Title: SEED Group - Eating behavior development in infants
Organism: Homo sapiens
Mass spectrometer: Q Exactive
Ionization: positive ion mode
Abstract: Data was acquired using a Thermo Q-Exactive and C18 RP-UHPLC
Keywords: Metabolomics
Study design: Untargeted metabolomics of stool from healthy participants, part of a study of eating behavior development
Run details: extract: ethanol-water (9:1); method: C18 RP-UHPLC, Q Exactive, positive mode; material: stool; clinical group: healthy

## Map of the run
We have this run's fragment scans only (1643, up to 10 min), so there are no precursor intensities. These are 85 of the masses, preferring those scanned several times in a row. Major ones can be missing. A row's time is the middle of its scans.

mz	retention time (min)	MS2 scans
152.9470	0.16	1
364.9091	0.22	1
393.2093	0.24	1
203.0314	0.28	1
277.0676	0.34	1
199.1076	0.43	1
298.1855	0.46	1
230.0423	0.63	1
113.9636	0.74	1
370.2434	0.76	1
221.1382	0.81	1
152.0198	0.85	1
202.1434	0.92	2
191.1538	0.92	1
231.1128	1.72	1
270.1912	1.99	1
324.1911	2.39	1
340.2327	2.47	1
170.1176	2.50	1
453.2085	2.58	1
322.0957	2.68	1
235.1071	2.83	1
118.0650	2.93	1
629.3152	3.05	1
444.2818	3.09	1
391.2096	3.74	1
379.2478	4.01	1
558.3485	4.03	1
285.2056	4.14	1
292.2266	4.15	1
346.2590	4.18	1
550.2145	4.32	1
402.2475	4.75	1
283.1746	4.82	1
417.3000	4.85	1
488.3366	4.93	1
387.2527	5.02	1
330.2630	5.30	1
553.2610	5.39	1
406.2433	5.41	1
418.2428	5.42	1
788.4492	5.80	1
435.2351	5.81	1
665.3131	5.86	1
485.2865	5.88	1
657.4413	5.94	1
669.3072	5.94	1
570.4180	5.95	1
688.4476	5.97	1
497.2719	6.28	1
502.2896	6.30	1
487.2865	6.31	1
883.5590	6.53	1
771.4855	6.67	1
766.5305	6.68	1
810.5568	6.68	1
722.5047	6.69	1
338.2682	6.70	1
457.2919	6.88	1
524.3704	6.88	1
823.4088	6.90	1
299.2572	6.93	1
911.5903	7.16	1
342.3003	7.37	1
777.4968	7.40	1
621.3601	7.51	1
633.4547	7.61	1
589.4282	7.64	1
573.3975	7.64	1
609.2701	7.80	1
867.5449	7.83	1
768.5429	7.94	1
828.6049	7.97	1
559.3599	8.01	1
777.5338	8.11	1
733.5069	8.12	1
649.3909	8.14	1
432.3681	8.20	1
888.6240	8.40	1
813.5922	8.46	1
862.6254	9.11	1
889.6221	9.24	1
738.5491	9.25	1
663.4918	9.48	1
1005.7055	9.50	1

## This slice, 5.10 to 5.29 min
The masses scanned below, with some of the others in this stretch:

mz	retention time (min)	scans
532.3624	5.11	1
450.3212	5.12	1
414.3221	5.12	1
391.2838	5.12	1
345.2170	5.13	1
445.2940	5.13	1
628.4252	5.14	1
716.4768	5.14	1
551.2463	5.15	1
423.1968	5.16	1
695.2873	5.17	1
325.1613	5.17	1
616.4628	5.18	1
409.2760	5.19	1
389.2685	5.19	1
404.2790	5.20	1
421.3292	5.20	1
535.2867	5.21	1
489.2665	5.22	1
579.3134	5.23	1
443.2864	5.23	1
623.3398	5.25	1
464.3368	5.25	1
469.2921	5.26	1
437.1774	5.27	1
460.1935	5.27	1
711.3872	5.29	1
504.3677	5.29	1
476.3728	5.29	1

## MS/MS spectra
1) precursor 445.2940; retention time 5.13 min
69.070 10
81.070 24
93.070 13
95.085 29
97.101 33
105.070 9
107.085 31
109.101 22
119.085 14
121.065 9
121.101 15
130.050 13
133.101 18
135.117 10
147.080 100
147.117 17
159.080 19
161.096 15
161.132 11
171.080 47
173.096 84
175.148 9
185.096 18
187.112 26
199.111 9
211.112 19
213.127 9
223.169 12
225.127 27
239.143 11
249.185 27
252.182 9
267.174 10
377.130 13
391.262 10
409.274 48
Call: Ion formula probably C27H41O5+. (p = 0.83).
Structure candidates for C27H40O5 [M+H]+, most likely first: CCCC(C)OC1CC2C3CCC4=CC(=O)C=CC4(C)C3C(O)CC2(C)C1(C)C(=O)CO 0.10; something else 0.90
Assigned peaks: 69.070 C5H9+; 81.070 C6H9+; 93.070 C7H9+; 95.085 C7H11+; 97.101 C7H13+; 105.070 C8H9+; 107.085 C8H11+; 109.101 C8H13+; 119.085 C9H11+; 121.065 C8H9O+; 121.101 C9H13+; 135.117 C10H15+; 147.080 C10H11O+; 147.117 C11H15+; 159.080 C11H11O+; 161.096 C11H13O+; 161.132 C12H17+; 171.080 C12H11O+; 173.096 C12H13O+; 175.148 C13H19+; 185.096 C13H13O+; 187.112 C13H15O+; 199.111 C14H15O+; 211.112 C15H15O+; 213.127 C15H17O+; 223.169 C14H23O2+; 225.127 C16H17O+; 239.143 C17H19O+; 249.185 C16H25O2+; 267.174 C19H23O+; 391.262 C27H35O2+; 409.274 C27H37O3+

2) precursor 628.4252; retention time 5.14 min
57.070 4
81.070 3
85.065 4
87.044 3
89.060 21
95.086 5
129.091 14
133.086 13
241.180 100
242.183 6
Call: C30H62NO12+; most likely C30H58O12 as [M+NH4]+. No structure assigned. (p = 0.84).
Assigned peaks: 85.065 C5H9O+; 89.060 C4H9O2+; 95.086 C7H11+; 129.091 C7H13O2+; 241.180 C14H25O3+

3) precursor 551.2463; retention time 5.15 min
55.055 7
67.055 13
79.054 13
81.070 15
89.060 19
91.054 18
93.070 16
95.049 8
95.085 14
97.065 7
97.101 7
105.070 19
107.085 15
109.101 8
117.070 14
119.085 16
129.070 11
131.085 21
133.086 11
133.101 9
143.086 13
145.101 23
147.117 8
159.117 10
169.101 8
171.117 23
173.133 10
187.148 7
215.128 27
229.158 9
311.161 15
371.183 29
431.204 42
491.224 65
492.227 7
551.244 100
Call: Ion formula probably C26H40NaO11+. (p = 0.56).
Assigned peaks: 55.055 C4H7+; 67.055 C5H7+; 79.054 C6H7+; 81.070 C6H9+; 89.060 C4H9O2+; 91.054 C7H7+; 93.070 C7H9+; 95.049 C6H7O+; 95.085 C7H11+; 97.065 C6H9O+; 97.101 C7H13+; 105.070 C8H9+; 107.085 C8H11+; 109.101 C8H13+; 117.070 C9H9+; 119.085 C9H11+; 129.070 C10H9+; 131.085 C10H11+; 143.086 C11H11+; 145.101 C11H13+; 147.117 C11H15+; 159.117 C12H15+; 169.101 C13H13+; 171.117 C13H15+; 173.133 C13H17+; 187.148 C14H19+; 215.128 C11H19O4+; 311.161 C18H24NaO3+; 371.183 C20H28NaO5+; 491.224 C24H36NaO9+; 551.244 C26H40NaO11+ precursor

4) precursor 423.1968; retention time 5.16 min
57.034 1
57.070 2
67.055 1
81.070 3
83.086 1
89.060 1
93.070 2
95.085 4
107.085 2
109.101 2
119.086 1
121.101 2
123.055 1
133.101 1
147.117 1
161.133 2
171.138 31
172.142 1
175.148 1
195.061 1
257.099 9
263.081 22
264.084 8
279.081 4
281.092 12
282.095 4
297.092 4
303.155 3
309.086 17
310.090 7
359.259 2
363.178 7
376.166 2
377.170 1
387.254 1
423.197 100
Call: C20H32NaO8+; most likely C20H32O8 as [M+Na]+. No structure assigned.

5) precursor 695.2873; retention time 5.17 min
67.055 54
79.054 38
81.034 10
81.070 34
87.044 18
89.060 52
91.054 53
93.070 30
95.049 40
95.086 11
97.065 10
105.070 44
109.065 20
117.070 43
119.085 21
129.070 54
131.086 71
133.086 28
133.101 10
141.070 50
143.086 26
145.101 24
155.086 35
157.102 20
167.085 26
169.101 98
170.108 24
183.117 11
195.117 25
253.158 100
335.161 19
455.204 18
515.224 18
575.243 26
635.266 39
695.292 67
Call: Ion formula probably C32H48NaO15+. Another ion of the same compound would help confirm this. (p = 0.68).
Assigned peaks: 67.055 C5H7+; 79.054 C6H7+; 81.034 C5H5O+; 81.070 C6H9+; 87.044 C4H7O2+; 89.060 C4H9O2+; 91.054 C7H7+; 93.070 C7H9+; 95.049 C6H7O+; 95.086 C7H11+; 97.065 C6H9O+; 105.070 C8H9+; 109.065 C7H9O+; 117.070 C9H9+; 119.085 C9H11+; 129.070 C10H9+; 131.086 C10H11+; 141.070 C11H9+; 143.086 C11H11+; 145.101 C11H13+; 155.086 C12H11+; 157.102 C12H13+; 167.085 C13H11+; 169.101 C13H13+; 170.108 C13H14+•; 183.117 C14H15+; 195.117 C15H15+; 253.158 C18H21O+; 335.161 C20H24NaO3+; 455.204 C24H32NaO7+; 515.224 C26H36NaO9+; 575.243 C28H40NaO11+; 635.266 C30H44NaO13+; 695.292 C32H48NaO15+ precursor

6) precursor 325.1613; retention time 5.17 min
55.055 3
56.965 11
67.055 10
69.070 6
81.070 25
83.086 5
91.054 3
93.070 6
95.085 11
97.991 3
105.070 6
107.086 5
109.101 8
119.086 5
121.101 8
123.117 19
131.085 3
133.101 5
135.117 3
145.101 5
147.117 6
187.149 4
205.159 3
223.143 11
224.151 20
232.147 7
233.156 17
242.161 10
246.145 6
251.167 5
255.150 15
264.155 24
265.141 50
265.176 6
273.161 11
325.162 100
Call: Ion formula probably C15H26NaO6+. (p = 0.57).
Assigned peaks: 55.055 C4H7+; 67.055 C5H7+; 69.070 C5H9+; 81.070 C6H9+; 83.086 C6H11+; 91.054 C7H7+; 93.070 C7H9+; 95.085 C7H11+; 105.070 C8H9+; 107.086 C8H11+; 109.101 C8H13+; 119.086 C9H11+; 121.101 C9H13+; 123.117 C9H15+; 131.085 C10H11+; 135.117 C10H15+; 145.101 C11H13+; 147.117 C11H15+; 187.149 C14H19+; 205.159 C14H21O+; 265.141 C13H22NaO4+; 325.162 C15H26NaO6+ precursor

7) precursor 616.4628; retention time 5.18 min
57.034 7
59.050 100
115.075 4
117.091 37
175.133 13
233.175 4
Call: Likely PPG (10), CC(O)COC(C)COC(C)COC(C)COC(C)COC(C)COC(C)COC(C)COC(C)COC(C)CO (C30H62O11, [M+NH4]+). (p = 0.81). Likely class: Organooxygen compounds.
Structure candidates for C30H62O11 [M+NH4]+, most likely first: PPG (10), CC(O)COC(C)COC(C)COC(C)COC(C)COC(C)COC(C)COC(C)COC(C)COC(C)CO 0.81; CC(O)COC(C)COC(C)COC(C)COC(C)COCC(C)OCC(C)OCC(C)OCC(C)OCC(C)O 0.06; something else 0.13
Assigned peaks: 57.034 C3H5O+; 59.050 C3H7O+; 115.075 C6H11O2+; 117.091 C6H13O2+; 175.133 C9H19O3+

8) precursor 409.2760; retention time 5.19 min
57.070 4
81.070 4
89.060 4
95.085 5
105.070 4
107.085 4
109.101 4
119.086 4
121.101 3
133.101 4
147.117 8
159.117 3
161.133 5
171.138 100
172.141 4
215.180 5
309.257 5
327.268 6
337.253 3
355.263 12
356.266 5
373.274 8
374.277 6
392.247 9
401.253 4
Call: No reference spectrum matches. Tentative formulas, best first: C24H41O3S+ 0.42. Low-mass fragments fit 147.117 C11H15+, 95.085 C7H11+.

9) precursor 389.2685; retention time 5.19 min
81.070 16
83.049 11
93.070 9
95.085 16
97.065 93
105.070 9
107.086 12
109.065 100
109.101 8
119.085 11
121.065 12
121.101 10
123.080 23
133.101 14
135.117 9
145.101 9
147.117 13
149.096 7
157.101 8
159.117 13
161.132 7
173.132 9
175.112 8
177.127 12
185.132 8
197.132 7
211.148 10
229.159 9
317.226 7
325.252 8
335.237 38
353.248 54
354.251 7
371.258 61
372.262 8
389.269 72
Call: [M+H]+ of C24H36O4; a weak lead is 12beta-Hydroxy-3-oxochol-4-en-24-oic Acid, CC(CCC(=O)O)C1CCC2C3CCC4=CC(=O)CCC4(C)C3CC(O)C12C or something close to it. (p = 0.51). Likely class: Steroids and steroid derivatives.
Structure candidates for C24H36O4 [M+H]+, most likely first: 12beta-Hydroxy-3-oxochol-4-en-24-oic Acid, CC(CCC(=O)O)C1CCC2C3CCC4=CC(=O)CCC4(C)C3CC(O)C12C 0.34; 7alpha-hydroxy-3-oxochol-4-en-24-oate, CC(CCC(=O)O)C1CCC2C3C(O)CC4=CC(=O)CCC4(C)C3CCC12C 0.09; CC(CCC(=O)O)C1CCC2C3CCC4=CC(=O)CCC4(C)C3(O)CCC12C 0.06; 6beta-Hydroxy-3-oxochol-4-en-24-oic Acid, CC(CCC(=O)O)C1CCC2C3CC(O)C4=CC(=O)CCC4(C)C3CCC12C 0.06; something else 0.45
Assigned peaks: 81.070 C6H9+; 83.049 C5H7O+; 93.070 C7H9+; 95.085 C7H11+; 97.065 C6H9O+; 105.070 C8H9+; 107.086 C8H11+; 109.065 C7H9O+; 109.101 C8H13+; 119.085 C9H11+; 121.065 C8H9O+; 121.101 C9H13+; 123.080 C8H11O+; 135.117 C10H15+; 145.101 C11H13+; 147.117 C11H15+; 149.096 C10H13O+; 157.101 C12H13+; 159.117 C12H15+; 161.132 C12H17+; 173.132 C13H17+; 175.112 C12H15O+; 177.127 C12H17O+; 185.132 C14H17+; 197.132 C15H17+; 211.148 C16H19+; 229.159 C16H21O+; 317.226 C24H29+; 325.252 C23H33O+; 335.237 C24H31O+; 353.248 C24H33O2+; 371.258 C24H35O3+; 389.269 C24H37O4+ precursor

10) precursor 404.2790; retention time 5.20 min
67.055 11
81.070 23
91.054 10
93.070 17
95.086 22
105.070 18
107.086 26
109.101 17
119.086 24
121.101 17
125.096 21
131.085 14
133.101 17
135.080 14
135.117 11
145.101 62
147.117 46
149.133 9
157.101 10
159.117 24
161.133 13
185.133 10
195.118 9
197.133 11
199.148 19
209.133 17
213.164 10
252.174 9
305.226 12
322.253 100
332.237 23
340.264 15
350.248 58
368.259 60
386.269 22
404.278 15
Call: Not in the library, but it fragments like 3a-7,12-diketo-cholanic-acid (CC(CCC(=O)O)C1CCC2C3C(=O)CC4CC(O)CCC4(C)C3CC(=O)C12C) offset by -0.9840 = +HN -O. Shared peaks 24, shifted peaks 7. That gives C24H37NO4 ([M+H]+). Treat the relationship as a lead only.
Assigned peaks: 93.070 C7H9+; 95.086 C7H11+; 105.070 C8H9+; 107.086 C8H11+; 109.101 C8H13+; 119.086 C9H11+; 121.101 C9H13+; 131.085 C10H11+; 145.101 C11H13+; 147.117 C11H15+; 157.101 C12H13+; 159.117 C12H15+; 161.133 C12H17+; 185.133 C14H17+; 195.118 C15H15+; 197.133 C15H17+; 199.148 C15H19+; 209.133 C16H17+; 305.226 C23H29+; 322.253 C23H32N+; 332.237 C24H30N+; 340.264 C23H34NO+; 350.248 C24H32NO+; 368.259 C24H34NO2+; 386.269 C24H36NO3+; 404.278 C24H38NO4+ precursor

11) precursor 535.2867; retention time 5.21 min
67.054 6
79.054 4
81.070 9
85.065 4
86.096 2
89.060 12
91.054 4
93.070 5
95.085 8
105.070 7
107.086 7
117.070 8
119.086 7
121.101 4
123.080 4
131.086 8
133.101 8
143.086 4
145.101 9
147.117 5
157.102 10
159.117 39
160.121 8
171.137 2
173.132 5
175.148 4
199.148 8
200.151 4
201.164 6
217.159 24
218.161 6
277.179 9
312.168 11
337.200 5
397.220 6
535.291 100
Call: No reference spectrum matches. Formula: undetermined. Low-mass fragments fit 173.132 C13H17+, 159.117 C12H15+, 157.102 C12H13+, 147.117 C11H15+, 145.101 C11H13+, 143.086 C11H11+, 131.086 C10H11+, 121.101 C9H13+, 119.086 C9H11+, 117.070 C9H9+, 107.086 C8H11+, 105.070 C8H9+, 95.085 C7H11+, 93.070 C7H9+, 91.054 C7H7+, 89.060 C4H9O2+, 86.096 C5H12N+, 81.070 C6H9+, 79.054 C6H7+, 67.054 C5H7+. Commonly read as 89.060 (polyethylene glycol unit), though other structures fit.

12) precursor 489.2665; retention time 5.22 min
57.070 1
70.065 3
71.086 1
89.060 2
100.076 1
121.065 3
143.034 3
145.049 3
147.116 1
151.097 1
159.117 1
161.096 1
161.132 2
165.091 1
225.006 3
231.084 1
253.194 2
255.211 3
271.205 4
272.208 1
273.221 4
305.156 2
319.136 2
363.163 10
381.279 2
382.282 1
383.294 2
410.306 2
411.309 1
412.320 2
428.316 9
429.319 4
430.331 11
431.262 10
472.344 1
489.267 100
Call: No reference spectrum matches. Formula: undetermined. Low-mass fragments fit 161.132 C12H17+, 159.117 C12H15+, 147.116 C11H15+, 89.060 C4H9O2+, 71.086 C5H11+, 70.065 C4H8N+, 57.070 C4H9+. Commonly read as 89.060 (polyethylene glycol unit), 70.065 (proline immonium), though other structures fit.

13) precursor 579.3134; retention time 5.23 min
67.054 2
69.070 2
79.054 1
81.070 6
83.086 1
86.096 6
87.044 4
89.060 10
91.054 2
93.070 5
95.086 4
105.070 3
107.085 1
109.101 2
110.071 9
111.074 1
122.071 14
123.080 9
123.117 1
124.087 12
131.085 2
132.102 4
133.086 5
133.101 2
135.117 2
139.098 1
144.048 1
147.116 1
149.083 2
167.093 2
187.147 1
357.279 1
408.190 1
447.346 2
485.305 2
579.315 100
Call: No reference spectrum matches. Formula: undetermined. Low-mass fragments fit 147.116 C11H15+, 139.098 C6H11N4+, 135.117 C10H15+, 131.085 C10H11+, 123.117 C9H15+, 122.071 C6H8N3+, 110.071 C5H8N3+, 109.101 C8H13+, 107.085 C8H11+, 105.070 C8H9+, 95.086 C7H11+, 93.070 C7H9+, 91.054 C7H7+, 89.060 C4H9O2+, 87.044 C4H7O2+, 86.096 C5H12N+, 83.086 C6H11+, 81.070 C6H9+, 79.054 C6H7+, 69.070 C5H9+, 67.054 C5H7+. Commonly read as 110.071 (histidine immonium), 89.060 (polyethylene glycol unit), 86.096 (leucine or isoleucine immonium), though other structures fit.

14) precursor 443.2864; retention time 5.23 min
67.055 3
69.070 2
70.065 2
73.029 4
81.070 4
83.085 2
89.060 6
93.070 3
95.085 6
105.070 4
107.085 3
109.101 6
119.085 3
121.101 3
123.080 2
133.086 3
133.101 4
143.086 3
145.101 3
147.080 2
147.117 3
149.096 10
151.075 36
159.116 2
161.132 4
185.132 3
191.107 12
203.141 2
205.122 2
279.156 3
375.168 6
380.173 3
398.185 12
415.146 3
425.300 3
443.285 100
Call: Ion formula probably C24H40N2NaO4+. Another ion of the same compound would help confirm this. (p = 0.75).
Assigned peaks: 67.055 C5H7+; 69.070 C5H9+; 70.065 C4H8N+; 73.029 C3H5O2+; 81.070 C6H9+; 83.085 C6H11+; 93.070 C7H9+; 95.085 C7H11+; 105.070 C8H9+; 107.085 C8H11+; 109.101 C8H13+; 119.085 C9H11+; 121.101 C9H13+; 123.080 C8H11O+; 143.086 C11H11+; 145.101 C11H13+; 147.080 C10H11O+; 147.117 C11H15+; 149.096 C10H13O+; 151.075 C9H11O2+; 161.132 C12H17+; 185.132 C14H17+; 191.107 C12H15O2+; 203.141 C12H20NaO+; 205.122 C13H17O2+; 279.156 C14H24NaO4+; 443.285 C24H40N2NaO4+ precursor

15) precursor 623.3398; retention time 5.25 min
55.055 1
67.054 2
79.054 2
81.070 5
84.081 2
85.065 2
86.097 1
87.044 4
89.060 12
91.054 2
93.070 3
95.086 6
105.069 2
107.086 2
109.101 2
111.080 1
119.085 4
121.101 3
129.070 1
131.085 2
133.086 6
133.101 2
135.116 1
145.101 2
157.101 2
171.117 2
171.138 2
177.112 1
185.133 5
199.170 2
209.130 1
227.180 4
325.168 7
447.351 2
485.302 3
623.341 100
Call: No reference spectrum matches. Formula: undetermined. Low-mass fragments fit 171.138 C10H19O2+, 171.117 C13H15+, 157.101 C12H13+, 145.101 C11H13+, 131.085 C10H11+, 129.070 C10H9+, 121.101 C9H13+, 119.085 C9H11+, 109.101 C8H13+, 107.086 C8H11+, 105.069 C8H9+, 95.086 C7H11+, 93.070 C7H9+, 91.054 C7H7+, 89.060 C4H9O2+, 87.044 C4H7O2+, 86.097 C5H12N+, 85.065 C5H9O+, 84.081 C5H10N+, 81.070 C6H9+, 79.054 C6H7+, 67.054 C5H7+, 55.055 C4H7+. Commonly read as 89.060 (polyethylene glycol unit), though other structures fit.

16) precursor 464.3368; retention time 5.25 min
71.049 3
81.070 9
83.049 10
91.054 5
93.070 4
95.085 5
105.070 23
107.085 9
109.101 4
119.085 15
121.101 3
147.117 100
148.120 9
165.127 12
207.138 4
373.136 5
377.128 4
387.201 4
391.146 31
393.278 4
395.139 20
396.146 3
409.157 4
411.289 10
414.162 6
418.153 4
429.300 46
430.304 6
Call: C27H46NO5+; most likely C27H42O5 as [M+NH4]+. No structure assigned. (p = 0.79).
Assigned peaks: 81.070 C6H9+; 83.049 C5H7O+; 91.054 C7H7+; 95.085 C7H11+; 105.070 C8H9+; 107.085 C8H11+; 109.101 C8H13+; 119.085 C9H11+; 147.117 C11H15+; 165.127 C11H17O+; 207.138 C13H19O2+; 393.278 C27H37O2+; 411.289 C27H39O3+; 429.300 C27H41O4+

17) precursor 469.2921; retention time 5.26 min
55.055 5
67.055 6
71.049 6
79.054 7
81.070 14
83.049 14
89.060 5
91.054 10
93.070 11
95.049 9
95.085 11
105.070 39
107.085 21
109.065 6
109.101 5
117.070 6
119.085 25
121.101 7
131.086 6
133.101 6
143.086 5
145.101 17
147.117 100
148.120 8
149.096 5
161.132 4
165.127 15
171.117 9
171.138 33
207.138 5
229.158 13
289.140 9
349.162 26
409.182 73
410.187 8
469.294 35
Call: Comes out with scan 16, and the two masses fit one molecule, C27H42O5, as [M+NH4]+ there and [M+Na]+ here. So this ion is probably C27H42NaO5+.
Assigned peaks: 55.055 C4H7+; 67.055 C5H7+; 71.049 C4H7O+; 79.054 C6H7+; 81.070 C6H9+; 83.049 C5H7O+; 91.054 C7H7+; 93.070 C7H9+; 95.049 C6H7O+; 95.085 C7H11+; 105.070 C8H9+; 107.085 C8H11+; 109.065 C7H9O+; 109.101 C8H13+; 117.070 C9H9+; 119.085 C9H11+; 121.101 C9H13+; 131.086 C10H11+; 143.086 C11H11+; 145.101 C11H13+; 147.117 C11H15+; 149.096 C10H13O+; 161.132 C12H17+; 165.127 C11H17O+; 171.117 C13H15+; 171.138 C10H19O2+; 207.138 C13H19O2+; 229.158 C16H21O+; 289.140 C15H22NaO4+; 469.294 C27H42NaO5+ precursor

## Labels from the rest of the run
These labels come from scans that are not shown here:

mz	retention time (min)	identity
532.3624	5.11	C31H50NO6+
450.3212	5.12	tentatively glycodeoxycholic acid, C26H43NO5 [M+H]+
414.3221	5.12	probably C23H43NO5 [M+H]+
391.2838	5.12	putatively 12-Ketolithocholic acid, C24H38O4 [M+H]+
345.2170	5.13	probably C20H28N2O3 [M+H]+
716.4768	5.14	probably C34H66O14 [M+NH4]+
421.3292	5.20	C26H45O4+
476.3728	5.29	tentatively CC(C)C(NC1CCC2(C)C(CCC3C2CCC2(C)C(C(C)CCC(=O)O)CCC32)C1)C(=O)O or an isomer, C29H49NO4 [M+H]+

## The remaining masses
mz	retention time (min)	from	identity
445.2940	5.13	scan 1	tentatively C27H41O5+
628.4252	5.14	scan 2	probably C30H58O12 [M+NH4]+
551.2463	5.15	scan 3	tentatively C26H40NaO11+
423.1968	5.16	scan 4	probably C20H32O8 [M+Na]+
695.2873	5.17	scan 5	tentatively C32H48NaO15+
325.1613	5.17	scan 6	tentatively C15H26NaO6+
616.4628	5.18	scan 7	likely PPG (10), C30H62O11 [M+NH4]+, usually a lab contaminant
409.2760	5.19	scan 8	unassigned
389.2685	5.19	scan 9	tentatively 12beta-Hydroxy-3-oxochol-4-en-24-oic Acid or an isomer, C24H36O4 [M+H]+
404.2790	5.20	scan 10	probably C24H37NO4 [M+H]+
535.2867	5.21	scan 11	unassigned
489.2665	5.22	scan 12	unassigned
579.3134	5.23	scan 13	unassigned
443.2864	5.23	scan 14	tentatively C24H40N2NaO4+
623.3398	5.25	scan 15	unassigned
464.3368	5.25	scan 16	probably C27H42O5 [M+NH4]+
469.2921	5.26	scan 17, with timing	probably [M+Na]+ of the molecule that gives 464.3368 (C27H42O5)
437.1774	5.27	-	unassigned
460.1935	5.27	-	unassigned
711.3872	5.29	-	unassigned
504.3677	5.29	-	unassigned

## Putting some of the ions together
- At 5.25 min, 2 masses probably come from one molecule, C27H42O5: 464.3368 [M+NH4]+ and 469.2921 [M+Na]+.